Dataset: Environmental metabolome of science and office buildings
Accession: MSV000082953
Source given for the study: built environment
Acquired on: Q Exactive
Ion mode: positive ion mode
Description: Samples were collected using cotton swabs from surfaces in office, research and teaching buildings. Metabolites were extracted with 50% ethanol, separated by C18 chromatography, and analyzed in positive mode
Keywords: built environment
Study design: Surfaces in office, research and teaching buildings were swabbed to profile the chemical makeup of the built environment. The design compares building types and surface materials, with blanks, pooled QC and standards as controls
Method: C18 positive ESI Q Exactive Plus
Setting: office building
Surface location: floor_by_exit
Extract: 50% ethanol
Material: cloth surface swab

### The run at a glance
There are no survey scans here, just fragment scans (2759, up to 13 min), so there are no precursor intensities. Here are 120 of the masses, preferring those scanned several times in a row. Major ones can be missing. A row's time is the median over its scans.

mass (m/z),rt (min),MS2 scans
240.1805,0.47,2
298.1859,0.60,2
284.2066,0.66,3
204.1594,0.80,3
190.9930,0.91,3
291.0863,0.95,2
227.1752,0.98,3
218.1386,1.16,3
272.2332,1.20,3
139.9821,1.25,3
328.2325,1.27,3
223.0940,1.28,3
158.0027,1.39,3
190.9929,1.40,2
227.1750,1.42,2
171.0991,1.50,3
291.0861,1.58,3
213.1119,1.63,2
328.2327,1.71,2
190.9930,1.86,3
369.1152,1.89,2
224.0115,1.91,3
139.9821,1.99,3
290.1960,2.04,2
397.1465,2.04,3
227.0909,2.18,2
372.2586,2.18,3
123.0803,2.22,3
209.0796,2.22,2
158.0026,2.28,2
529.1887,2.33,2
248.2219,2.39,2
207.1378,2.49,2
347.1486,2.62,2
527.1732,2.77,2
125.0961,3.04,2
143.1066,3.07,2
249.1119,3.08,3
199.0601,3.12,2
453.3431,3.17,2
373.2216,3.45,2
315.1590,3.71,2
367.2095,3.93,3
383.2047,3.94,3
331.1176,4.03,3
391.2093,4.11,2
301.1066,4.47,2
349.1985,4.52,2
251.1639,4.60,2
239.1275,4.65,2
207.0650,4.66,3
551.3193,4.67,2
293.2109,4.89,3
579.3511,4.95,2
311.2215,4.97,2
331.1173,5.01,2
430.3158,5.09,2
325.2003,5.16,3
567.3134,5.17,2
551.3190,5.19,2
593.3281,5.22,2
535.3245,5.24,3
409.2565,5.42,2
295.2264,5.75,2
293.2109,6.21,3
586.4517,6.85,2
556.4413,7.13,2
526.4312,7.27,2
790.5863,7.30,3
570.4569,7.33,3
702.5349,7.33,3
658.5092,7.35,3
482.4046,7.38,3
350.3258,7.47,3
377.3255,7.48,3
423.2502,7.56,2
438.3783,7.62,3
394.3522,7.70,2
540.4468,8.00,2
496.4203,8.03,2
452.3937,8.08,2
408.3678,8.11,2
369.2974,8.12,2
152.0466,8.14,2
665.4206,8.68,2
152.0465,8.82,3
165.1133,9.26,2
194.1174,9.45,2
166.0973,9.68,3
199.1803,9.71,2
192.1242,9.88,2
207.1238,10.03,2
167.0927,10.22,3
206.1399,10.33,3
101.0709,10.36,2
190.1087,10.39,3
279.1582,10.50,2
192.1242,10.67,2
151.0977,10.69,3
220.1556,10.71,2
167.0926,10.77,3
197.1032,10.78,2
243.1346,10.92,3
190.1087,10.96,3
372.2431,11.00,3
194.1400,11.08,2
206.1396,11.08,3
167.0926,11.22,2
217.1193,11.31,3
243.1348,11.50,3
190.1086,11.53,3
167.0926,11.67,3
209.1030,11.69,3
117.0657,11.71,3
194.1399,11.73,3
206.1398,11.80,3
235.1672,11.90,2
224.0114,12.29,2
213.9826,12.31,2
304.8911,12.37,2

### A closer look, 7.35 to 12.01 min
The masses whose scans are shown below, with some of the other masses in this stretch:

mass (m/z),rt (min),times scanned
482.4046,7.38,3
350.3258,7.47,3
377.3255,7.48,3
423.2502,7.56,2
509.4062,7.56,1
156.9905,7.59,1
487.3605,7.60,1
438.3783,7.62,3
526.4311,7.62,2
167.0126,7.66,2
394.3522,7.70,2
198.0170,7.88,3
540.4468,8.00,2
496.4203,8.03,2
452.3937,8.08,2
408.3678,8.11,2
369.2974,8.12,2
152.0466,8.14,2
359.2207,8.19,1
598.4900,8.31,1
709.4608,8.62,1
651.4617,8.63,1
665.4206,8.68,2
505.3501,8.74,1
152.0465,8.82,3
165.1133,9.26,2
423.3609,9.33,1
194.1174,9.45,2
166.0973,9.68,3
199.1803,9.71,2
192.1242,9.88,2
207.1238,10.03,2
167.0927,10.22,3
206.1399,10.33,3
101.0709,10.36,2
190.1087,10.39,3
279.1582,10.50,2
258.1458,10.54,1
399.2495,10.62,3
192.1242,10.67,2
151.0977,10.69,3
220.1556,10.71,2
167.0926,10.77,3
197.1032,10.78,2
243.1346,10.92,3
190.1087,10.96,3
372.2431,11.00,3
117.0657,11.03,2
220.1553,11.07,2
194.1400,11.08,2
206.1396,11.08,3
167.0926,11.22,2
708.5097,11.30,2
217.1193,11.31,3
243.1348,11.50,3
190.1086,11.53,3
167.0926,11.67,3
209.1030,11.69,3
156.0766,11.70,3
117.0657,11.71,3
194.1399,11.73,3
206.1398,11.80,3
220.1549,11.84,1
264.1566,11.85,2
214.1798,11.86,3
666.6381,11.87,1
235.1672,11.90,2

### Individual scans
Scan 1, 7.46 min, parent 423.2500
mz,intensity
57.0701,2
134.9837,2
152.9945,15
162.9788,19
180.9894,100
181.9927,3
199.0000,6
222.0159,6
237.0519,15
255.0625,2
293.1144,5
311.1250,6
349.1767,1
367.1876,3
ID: Likely dibutyl 2-dibutoxyphosphorylbutanedioate, CCCCOC(=O)CC(C(=O)OCCCC)P(=O)(OCCCC)OCCCC (C20H39O7P, [M+H]+).
Candidates for C20H39O7P [M+H]+, with the chance of each: dibutyl 2-dibutoxyphosphorylbutanedioate, CCCCOC(=O)CC(C(=O)OCCCC)P(=O)(OCCCC)OCCCC 75%; not listed 25%
Peaks: 311.1250: C12H24O7P+ (loss of C8H16); 293.1144: C12H22O6P+ (loss of C8H18O); 237.0519: C8H14O6P+ (loss of C12H26O); 199.0000: C4H8O7P+; 180.9894: C4H6O6P+; 162.9788: C4H4O5P+; 152.9945: C3H6O5P+

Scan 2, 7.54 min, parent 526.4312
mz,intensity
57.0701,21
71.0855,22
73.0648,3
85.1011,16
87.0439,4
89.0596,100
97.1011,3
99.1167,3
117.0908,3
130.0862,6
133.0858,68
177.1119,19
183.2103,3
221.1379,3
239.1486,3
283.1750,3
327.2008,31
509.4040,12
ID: Tentatively CCCCCCCCCCCCCOCCOCCOCCOCCOCCOCCOCCO or a related isomer (C27H56O8, [M+NH4]+). Likely class: Organooxygen compounds.
Peaks: 509.4040: C27H57O8+ (loss of NH3); 327.2008: C14H31O8+ (loss of C13H29N); 85.1011: C6H13+; 71.0855: C5H11+; 57.0701: C4H9+

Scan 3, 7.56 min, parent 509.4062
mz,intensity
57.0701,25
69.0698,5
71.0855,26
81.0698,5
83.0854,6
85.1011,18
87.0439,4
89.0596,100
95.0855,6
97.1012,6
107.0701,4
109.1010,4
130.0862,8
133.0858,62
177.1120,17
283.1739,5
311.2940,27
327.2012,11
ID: Appears at about the same time as scan 2, and together they fit one molecule, C27H56O8, as [M+NH4]+ there and [M+H]+ here. The ion is then C27H57O8+.
Candidates for C27H56O8 [M+H]+, with the chance of each: CCCCCCCCCCCCCOCCOCCOCCOCCOCCOCCOCCO 11%; CCCCCCCCCCCC(C)OCCOCCOCCOCCOCCOCCOCCO (in silico) 5%; CC(C)CCCCCCCCCCOCCOCCOCCOCCOCCOCCOCCO 3%; not listed 81%
Peaks: 327.2012: C14H31O8+ (loss of C13H26); 109.1010: C8H13+; 97.1012: C7H13+; 95.0855: C7H11+; 87.0439: C4H7O2+; 85.1011: C6H13+; 83.0854: C6H11+; 81.0698: C6H9+; 71.0855: C5H11+; 69.0698: C5H9+; 57.0701: C4H9+

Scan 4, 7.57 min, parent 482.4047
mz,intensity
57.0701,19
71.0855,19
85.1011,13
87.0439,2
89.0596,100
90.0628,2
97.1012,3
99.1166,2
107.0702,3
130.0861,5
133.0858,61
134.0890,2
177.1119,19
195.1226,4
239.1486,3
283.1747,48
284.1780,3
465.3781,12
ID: Likely formula C25H52O7 ([M+NH4]+, ion C25H56NO7+). Likely class: Organooxygen compounds.
Candidates for C25H52O7 [M+NH4]+, with the chance of each: CCCCCCCCCCCCCOCCOCCOCCOCCOCCOCCO 27%; CCCCCCCCCCCC(C)OCCOCCOCCOCCOCCOCCO (in silico) 8%; not listed 65%
Peaks: 465.3781: C25H53O7+ (loss of NH3); 283.1747: C12H27O7+ (loss of C13H29N); 85.1011: C6H13+; 71.0855: C5H11+; 57.0701: C4H9+

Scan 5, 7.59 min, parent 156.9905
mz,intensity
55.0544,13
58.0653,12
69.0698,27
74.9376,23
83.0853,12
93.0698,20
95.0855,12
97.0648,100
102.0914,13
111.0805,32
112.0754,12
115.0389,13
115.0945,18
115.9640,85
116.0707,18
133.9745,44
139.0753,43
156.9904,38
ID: Not annotated.

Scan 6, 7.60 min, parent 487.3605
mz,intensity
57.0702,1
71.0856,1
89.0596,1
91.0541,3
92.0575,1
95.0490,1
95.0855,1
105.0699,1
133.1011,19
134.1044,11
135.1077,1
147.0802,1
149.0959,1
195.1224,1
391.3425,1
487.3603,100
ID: Likely formula C25H52O7 ([M+Na]+, ion C25H52NaO7+). Likely class: Organooxygen compounds. This ion alone may not settle the call.
Peaks: 487.3603: C25H52NaO7+ (precursor); 391.3425: C22H47O5+ (loss of C3H5NaO2); 133.1011: C10H13+; 105.0699: C8H9+; 91.0541: C7H7+

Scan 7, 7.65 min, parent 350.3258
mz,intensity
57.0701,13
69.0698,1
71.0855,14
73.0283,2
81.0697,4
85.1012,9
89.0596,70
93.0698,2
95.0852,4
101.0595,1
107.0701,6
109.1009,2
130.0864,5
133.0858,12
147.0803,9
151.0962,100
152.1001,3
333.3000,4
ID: Tentatively 2-[2-(2-tridecoxyethoxy)ethoxy]ethanol, CCCCCCCCCCCCCOCCOCCOCCO or a related isomer (C19H40O4, [M+NH4]+). Likely class: Organooxygen compounds.
Peaks: 151.0962: C6H15O4+ (loss of C13H29N); 107.0701: C4H11O3+; 85.1012: C6H13+; 71.0855: C5H11+; 57.0701: C4H9+

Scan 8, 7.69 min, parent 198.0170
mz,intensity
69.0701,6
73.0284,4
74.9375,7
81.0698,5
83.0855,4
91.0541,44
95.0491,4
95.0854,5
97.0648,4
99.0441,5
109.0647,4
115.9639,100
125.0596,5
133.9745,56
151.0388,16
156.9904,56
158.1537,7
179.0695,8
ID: No annotation.

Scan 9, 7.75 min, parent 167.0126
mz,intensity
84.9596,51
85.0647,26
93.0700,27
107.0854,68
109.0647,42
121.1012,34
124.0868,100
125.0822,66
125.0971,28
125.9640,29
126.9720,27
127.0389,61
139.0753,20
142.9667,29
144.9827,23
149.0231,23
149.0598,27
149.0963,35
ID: Likely inorganic or metal-containing ion. This scan alone may not settle the call.

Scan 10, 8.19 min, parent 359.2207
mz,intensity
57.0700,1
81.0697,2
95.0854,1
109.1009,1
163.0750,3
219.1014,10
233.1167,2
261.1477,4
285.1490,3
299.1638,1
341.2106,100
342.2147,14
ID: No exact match. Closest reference: Cannabigerolic acid, CCCCCc1cc(O)c(CC=C(C)CCC=C(C)C)c(O)c1C(=O)O ([M+H]+ 361.2373), shifted by -2.0157 (-H2). So [M+H]+ of C22H30O4. Most simply two fewer hydrogens (one more ring or double bond), position undetermined. The scaffold is a hypothesis.
Peaks: 341.2106: C22H29O3+ (loss of H2O); 285.1490: C18H21O3+ (loss of C4H10O); 261.1477: C16H21O3+ (loss of C6H10O); 233.1167: C14H17O3+ (loss of C8H14O); 219.1014: C13H15O3+ (loss of C9H16O); 109.1009: C8H13+

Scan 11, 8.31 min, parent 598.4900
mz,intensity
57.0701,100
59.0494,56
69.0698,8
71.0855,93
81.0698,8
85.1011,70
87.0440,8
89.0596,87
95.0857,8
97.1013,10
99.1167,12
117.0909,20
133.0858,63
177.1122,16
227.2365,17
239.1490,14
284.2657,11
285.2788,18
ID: Tentatively CCCCCCCCCCCCCCCOCCOCCOCCOCCOCCOCCOCCOCCO or a related isomer (C31H64O9, [M+NH4]+). Likely class: Organooxygen compounds.
Peaks: 285.2788: C18H37O2+; 239.1490: C10H23O6+; 227.2365: C15H31O+; 117.0909: C6H13O2+; 99.1167: C7H15+; 97.1013: C7H13+; 95.0857: C7H11+; 87.0440: C4H7O2+; 85.1011: C6H13+; 81.0698: C6H9+; 71.0855: C5H11+; 69.0698: C5H9+; 59.0494: C3H7O+; 57.0701: C4H9+

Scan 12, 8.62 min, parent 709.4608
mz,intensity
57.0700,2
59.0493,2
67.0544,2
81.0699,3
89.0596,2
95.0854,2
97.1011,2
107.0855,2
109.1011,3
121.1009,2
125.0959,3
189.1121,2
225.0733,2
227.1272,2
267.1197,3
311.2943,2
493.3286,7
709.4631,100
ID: By mass alone: 125.0959 C8H13O+, 121.1009 C9H13+, 109.1011 C8H13+, 107.0855 C8H11+, 97.1011 C7H13+, 95.0854 C7H11+, 89.0596 C4H9O2+, 81.0699 C6H9+, 67.0544 C5H7+, 59.0493 C3H7O+, 57.0700 C4H9+.

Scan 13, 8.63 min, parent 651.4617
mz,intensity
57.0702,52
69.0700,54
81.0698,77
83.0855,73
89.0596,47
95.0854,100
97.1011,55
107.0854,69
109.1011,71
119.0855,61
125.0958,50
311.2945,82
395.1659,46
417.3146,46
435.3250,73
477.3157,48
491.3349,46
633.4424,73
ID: Formula candidates: C41H63O6+ 0.54. Assuming C41H63O6+: fragments: 491.3349 C29H47O6+, 435.3250 C30H43O2+, 417.3146 C30H41O+, 311.2945 C20H39O2+, 125.0958 C8H13O+, 119.0855 C9H11+, 109.1011 C8H13+, 107.0854 C8H11+, 97.1011 C7H13+, 95.0854 C7H11+, 83.0855 C6H11+, 81.0698 C6H9+, 69.0700 C5H9+, 57.0702 C4H9+.

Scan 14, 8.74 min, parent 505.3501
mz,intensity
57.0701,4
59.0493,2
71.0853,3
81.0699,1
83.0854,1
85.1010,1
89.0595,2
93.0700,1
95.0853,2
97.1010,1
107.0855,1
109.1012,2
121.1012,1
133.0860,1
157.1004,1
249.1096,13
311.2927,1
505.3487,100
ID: Likely formula C28H50O6 ([M+Na]+, ion C28H50NaO6+).
Peaks: 505.3487: C28H50NaO6+ (precursor); 249.1096: C12H18NaO4+; 157.1004: C12H13+; 121.1012: C9H13+; 109.1012: C8H13+; 107.0855: C8H11+; 97.1010: C7H13+; 95.0853: C7H11+; 93.0700: C7H9+; 85.1010: C6H13+; 83.0854: C6H11+; 81.0699: C6H9+; 71.0853: C5H11+; 59.0493: C3H7O+; 57.0701: C4H9+

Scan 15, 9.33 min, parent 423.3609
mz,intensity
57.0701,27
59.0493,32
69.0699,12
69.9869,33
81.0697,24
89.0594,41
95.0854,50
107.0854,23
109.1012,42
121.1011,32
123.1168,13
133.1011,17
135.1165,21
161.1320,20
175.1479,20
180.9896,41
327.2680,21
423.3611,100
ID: Best ion formula, uncertain: C30H47O+. This scan alone may not settle the call.
Peaks: 423.3611: C30H47O+ (precursor); 327.2680: C23H35O+ (loss of C7H12); 175.1479: C13H19+; 161.1320: C12H17+; 135.1165: C10H15+; 133.1011: C10H13+; 123.1168: C9H15+; 121.1011: C9H13+; 109.1012: C8H13+; 107.0854: C8H11+; 95.0854: C7H11+; 81.0697: C6H9+; 69.0699: C5H9+; 59.0493: C3H7O+; 57.0701: C4H9+

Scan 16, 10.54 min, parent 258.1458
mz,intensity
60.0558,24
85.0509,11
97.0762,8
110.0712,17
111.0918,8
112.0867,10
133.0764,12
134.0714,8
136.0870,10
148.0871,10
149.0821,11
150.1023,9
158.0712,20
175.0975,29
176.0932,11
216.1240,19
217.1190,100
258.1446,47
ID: Ion formula C12H16N7+; adduct and structure open. This ion alone may not settle the call.
Peaks: 258.1446: C12H16N7+ (precursor); 217.1190: C10H13N6+ (loss of C2H3N); 216.1240: C11H14N5+ (loss of CH2N2); 176.0932: C8H10N5+ (loss of C4H6N2); 175.0975: C9H11N4+ (loss of C3H5N3); 158.0712: C9H8N3+ (loss of C3H8N4); 150.1023: C8H12N3+ (loss of C4H4N4); 149.0821: C7H9N4+ (loss of C5H7N3); 148.0871: C8H10N3+ (loss of C4H6N4); 136.0870: C7H10N3+ (loss of C5H6N4); 134.0714: C7H8N3+ (loss of C5H8N4); 133.0764: C8H9N2+ (loss of C4H7N5); 112.0867: C5H10N3+ (loss of C7H6N4); 111.0918: C6H11N2+ (loss of C6H5N5); 110.0712: C5H8N3+ (loss of C7H8N4); 97.0762: C5H9N2+ (loss of C7H7N5)

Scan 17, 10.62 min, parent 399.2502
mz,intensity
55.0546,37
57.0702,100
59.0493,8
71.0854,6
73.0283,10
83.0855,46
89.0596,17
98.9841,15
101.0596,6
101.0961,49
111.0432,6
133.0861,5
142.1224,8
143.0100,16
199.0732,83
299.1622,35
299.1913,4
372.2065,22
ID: Ion formula C18H40O7P+; adduct and structure open. Likely class: Organic phosphoric acids and derivatives.
Peaks: 299.1622: C12H28O6P+ (loss of C6H12O); 199.0732: C6H16O5P+; 143.0100: C2H8O5P+; 133.0861: C6H13O3+; 111.0432: C6H7O2+; 101.0961: C6H13O+; 101.0596: C5H9O2+; 98.9841: H4O4P+; 89.0596: C4H9O2+; 83.0855: C6H11+; 73.0283: C3H5O2+; 71.0854: C5H11+; 59.0493: C3H7O+; 57.0702: C4H9+; 55.0546: C4H7+

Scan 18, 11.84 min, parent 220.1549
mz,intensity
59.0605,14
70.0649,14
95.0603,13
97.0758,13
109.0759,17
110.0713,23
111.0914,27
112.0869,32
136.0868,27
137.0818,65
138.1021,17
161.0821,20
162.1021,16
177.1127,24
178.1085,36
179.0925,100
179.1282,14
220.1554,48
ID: Best ion formula, uncertain: C11H18N5+.
Peaks: 220.1554: C11H18N5+ (precursor); 179.1282: C9H15N4+ (loss of C2H3N); 178.1085: C8H12N5+ (loss of C3H6); 162.1021: C9H12N3+ (loss of C2H6N2); 161.0821: C8H9N4+ (loss of C3H9N); 138.1021: C7H12N3+ (loss of C4H6N2); 137.0818: C6H9N4+ (loss of C5H9N); 136.0868: C7H10N3+ (loss of C4H8N2); 112.0869: C5H10N3+ (loss of C6H8N2); 111.0914: C6H11N2+ (loss of C5H7N3); 110.0713: C5H8N3+ (loss of C6H10N2); 109.0759: C6H9N2+ (loss of C5H9N3); 97.0758: C5H9N2+ (loss of C6H9N3); 95.0603: C5H7N2+ (loss of C6H11N3); 70.0649: C4H8N+ (loss of C7H10N4); 59.0605: C2H7N2+ (loss of C9H11N3)

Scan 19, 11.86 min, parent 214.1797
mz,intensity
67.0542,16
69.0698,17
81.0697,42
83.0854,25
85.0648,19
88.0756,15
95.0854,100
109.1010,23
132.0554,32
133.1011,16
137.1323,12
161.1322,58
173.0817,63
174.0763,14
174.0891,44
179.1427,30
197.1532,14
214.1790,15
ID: Likely formula C12H20O2 ([M+NH4]+, ion C12H24NO2+).
Peaks: 214.1790: C12H24NO2+ (precursor); 197.1532: C12H21O2+ (loss of NH3); 179.1427: C12H19O+ (loss of H2O + NH3); 161.1322: C12H17+ (loss of 2 H2O + NH3); 137.1323: C10H17+ (loss of C2H7NO2); 133.1011: C10H13+; 109.1010: C8H13+ (loss of C4H11NO2); 95.0854: C7H11+ (loss of C5H13NO2); 85.0648: C5H9O+ (loss of C7H15NO); 83.0854: C6H11+ (loss of C6H13NO2); 81.0697: C6H9+ (loss of C6H15NO2); 69.0698: C5H9+ (loss of C7H15NO2); 67.0542: C5H7+ (loss of C7H17NO2)

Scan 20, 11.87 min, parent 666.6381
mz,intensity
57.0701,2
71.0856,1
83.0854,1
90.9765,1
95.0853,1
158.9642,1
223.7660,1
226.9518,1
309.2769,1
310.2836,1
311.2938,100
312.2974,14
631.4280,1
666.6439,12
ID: Best ion formula, uncertain: C42H84NO4+.
Peaks: 666.6439: C42H84NO4+ (precursor); 311.2938: C20H39O2+

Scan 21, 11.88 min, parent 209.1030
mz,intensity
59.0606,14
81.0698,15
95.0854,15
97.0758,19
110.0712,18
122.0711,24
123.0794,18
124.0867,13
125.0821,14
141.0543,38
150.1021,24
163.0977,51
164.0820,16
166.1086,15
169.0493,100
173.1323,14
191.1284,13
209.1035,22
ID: Best ion formula, uncertain: C9H13N4O2+. This scan alone may not settle the call.
Peaks: 209.1035: C9H13N4O2+ (precursor); 164.0820: C8H10N3O+ (loss of CH3NO); 163.0977: C8H11N4+ (loss of CH2O2); 150.1021: C8H12N3+ (loss of CHNO2); 125.0821: C5H9N4+ (loss of C4H4O2); 124.0867: C6H10N3+ (loss of C3H3NO2); 122.0711: C6H8N3+ (loss of C3H5NO2); 110.0712: C5H8N3+ (loss of C4H5NO2); 97.0758: C5H9N2+ (loss of C4H4N2O2); 95.0854: C7H11+ (loss of C2H2N4O2); 81.0698: C6H9+ (loss of C3H4N4O2); 59.0606: C2H7N2+ (loss of C7H6N2O2)

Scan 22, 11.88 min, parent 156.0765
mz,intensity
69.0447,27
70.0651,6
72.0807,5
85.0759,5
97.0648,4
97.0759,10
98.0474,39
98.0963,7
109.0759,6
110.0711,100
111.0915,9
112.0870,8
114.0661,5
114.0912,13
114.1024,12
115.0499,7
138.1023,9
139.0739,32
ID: Likely histidine, NC(Cc1c[nH]cn1)C(=O)O (C6H9N3O2, [M+H]+).
Candidates for C6H9N3O2 [M+H]+, with the chance of each: histidine, NC(Cc1c[nH]cn1)C(=O)O 76%; not listed 24%
Peaks: 139.0739: C6H9N3O+•; 115.0499: C4H7N2O2+ (loss of C2H3N); 114.0661: C4H8N3O+ (loss of C2H2O); 112.0870: C5H10N3+ (loss of CO2); 110.0711: C5H8N3+ histidine immonium; 97.0759: C5H9N2+ (loss of CHNO2); 85.0759: C4H9N2+ (loss of C2HNO2); 72.0807: C4H10N+ (loss of C2N2O2); 70.0651: C4H8N+ (loss of C2H2N2O2); 69.0447: C3H5N2+ (loss of C3H5NO2)

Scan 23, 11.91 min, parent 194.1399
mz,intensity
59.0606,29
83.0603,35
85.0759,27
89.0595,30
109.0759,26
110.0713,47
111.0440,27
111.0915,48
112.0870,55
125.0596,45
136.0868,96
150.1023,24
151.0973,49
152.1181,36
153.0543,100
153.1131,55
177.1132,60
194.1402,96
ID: Best ion formula, uncertain: C9H16N5+.
Peaks: 194.1402: C9H16N5+ (precursor); 153.1131: C7H13N4+ (loss of C2H3N); 152.1181: C8H14N3+ (loss of CH2N2); 151.0973: C7H11N4+ (loss of C2H5N); 150.1023: C8H12N3+ (loss of CH4N2); 136.0868: C7H10N3+ (loss of C2H6N2); 112.0870: C5H10N3+ (loss of C4H6N2); 111.0915: C6H11N2+ (loss of C3H5N3); 110.0713: C5H8N3+ (loss of C4H8N2); 109.0759: C6H9N2+ (loss of C3H7N3); 85.0759: C4H9N2+ (loss of C5H7N3); 83.0603: C4H7N2+ (loss of C5H9N3); 59.0606: C2H7N2+ (loss of C7H9N3)

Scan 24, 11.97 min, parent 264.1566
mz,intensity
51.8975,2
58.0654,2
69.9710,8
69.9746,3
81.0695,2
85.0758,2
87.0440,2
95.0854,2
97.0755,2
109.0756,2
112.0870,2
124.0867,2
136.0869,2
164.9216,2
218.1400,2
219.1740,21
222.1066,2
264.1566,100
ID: By mass alone: 112.0870 C5H10N3+, 97.0755 C5H9N2+, 95.0854 C7H11+, 87.0440 C4H7O2+, 85.0758 C4H9N2+, 81.0695 C6H9+, 58.0654 C3H8N+.

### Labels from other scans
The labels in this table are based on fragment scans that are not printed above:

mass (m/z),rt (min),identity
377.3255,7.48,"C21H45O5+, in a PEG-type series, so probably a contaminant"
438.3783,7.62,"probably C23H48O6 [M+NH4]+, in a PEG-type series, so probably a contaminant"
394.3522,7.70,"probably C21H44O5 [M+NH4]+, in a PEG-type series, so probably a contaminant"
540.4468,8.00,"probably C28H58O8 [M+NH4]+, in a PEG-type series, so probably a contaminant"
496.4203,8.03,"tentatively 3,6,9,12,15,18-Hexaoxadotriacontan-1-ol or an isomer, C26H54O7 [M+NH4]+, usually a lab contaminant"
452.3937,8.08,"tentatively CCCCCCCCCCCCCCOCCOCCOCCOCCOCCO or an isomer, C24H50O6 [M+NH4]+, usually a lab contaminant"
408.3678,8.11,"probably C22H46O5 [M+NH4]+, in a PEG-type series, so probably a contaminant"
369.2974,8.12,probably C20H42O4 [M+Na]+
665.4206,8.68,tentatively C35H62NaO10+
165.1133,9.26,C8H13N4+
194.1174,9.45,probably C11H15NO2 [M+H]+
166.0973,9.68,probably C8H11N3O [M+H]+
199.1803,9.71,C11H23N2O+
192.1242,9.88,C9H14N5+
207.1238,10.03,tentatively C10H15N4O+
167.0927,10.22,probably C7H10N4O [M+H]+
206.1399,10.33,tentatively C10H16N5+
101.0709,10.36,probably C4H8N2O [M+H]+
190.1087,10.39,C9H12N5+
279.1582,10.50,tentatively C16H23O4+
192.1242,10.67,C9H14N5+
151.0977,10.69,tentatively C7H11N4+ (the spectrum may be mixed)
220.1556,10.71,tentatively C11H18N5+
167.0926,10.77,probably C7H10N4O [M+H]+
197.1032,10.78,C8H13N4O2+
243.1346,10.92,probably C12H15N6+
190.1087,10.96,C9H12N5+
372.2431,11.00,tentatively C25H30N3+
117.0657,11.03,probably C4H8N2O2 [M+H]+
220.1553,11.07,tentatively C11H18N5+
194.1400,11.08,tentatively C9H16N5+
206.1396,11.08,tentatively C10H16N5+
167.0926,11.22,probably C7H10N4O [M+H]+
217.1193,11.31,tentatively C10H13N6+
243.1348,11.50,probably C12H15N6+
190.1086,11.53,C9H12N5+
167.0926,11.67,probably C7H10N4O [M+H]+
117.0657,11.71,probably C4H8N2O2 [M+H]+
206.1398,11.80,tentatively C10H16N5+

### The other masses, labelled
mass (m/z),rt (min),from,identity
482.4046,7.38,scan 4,"probably C25H52O7 [M+NH4]+, in a PEG-type series, so probably a contaminant"
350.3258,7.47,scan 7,"tentatively 2-[2-(2-tridecoxyethoxy)ethoxy]ethanol or an isomer, C19H40O4 [M+NH4]+, usually a lab contaminant"
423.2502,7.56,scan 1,"likely dibutyl 2-dibutoxyphosphorylbutanedioate, C20H39O7P [M+H]+, usually a lab contaminant"
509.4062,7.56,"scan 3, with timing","probably [M+H]+ of the molecule that gives 526.4311 (tentatively CCCCCCCCCCCCCOCCOCCOCCOCCOCCOCCOCCO or an isomer), usually a lab contaminant"
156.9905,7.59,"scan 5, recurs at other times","unknown (perhaps background, or a peak's tail)"
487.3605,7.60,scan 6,probably C25H52O7 [M+Na]+
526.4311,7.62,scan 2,"tentatively CCCCCCCCCCCCCOCCOCCOCCOCCOCCOCCOCCO or an isomer, C27H56O8 [M+NH4]+, usually a lab contaminant"
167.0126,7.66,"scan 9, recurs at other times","probably an inorganic or metal-containing ion (perhaps background, or a peak's tail)"
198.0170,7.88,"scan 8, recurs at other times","unknown (perhaps background, or a peak's tail)"
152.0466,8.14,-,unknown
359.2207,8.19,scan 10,probably C22H30O4 [M+H]+
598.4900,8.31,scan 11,"tentatively CCCCCCCCCCCCCCCOCCOCCOCCOCCOCCOCCOCCOCCO or an isomer, C31H64O9 [M+NH4]+, usually a lab contaminant"
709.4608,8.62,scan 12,unknown
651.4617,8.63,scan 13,unknown
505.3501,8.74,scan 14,probably C28H50O6 [M+Na]+
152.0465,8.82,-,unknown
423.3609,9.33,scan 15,tentatively C30H47O+
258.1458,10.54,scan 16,probably C12H16N7+
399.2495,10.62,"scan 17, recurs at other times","C18H40O7P+ (perhaps background, or a peak's tail)"
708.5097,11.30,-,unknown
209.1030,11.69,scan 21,tentatively C9H13N4O2+
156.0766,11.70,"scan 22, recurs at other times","likely histidine, C6H9N3O2 [M+H]+ (perhaps background, or a peak's tail)"
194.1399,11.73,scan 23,tentatively C9H16N5+
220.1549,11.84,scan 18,tentatively C11H18N5+
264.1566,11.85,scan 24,unknown
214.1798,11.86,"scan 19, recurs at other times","probably C12H20O2 [M+NH4]+ (perhaps background, or a peak's tail)"
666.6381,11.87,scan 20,tentatively C42H84NO4+
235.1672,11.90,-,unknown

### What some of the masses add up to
- At 7.62 min, 2 masses probably come from one molecule, tentatively CCCCCCCCCCCCCOCCOCCOCCOCCOCCOCCOCCO or an isomer (C27H56O8), usually a lab contaminant: 526.4311 [M+NH4]+ and 509.4062 [M+H]+.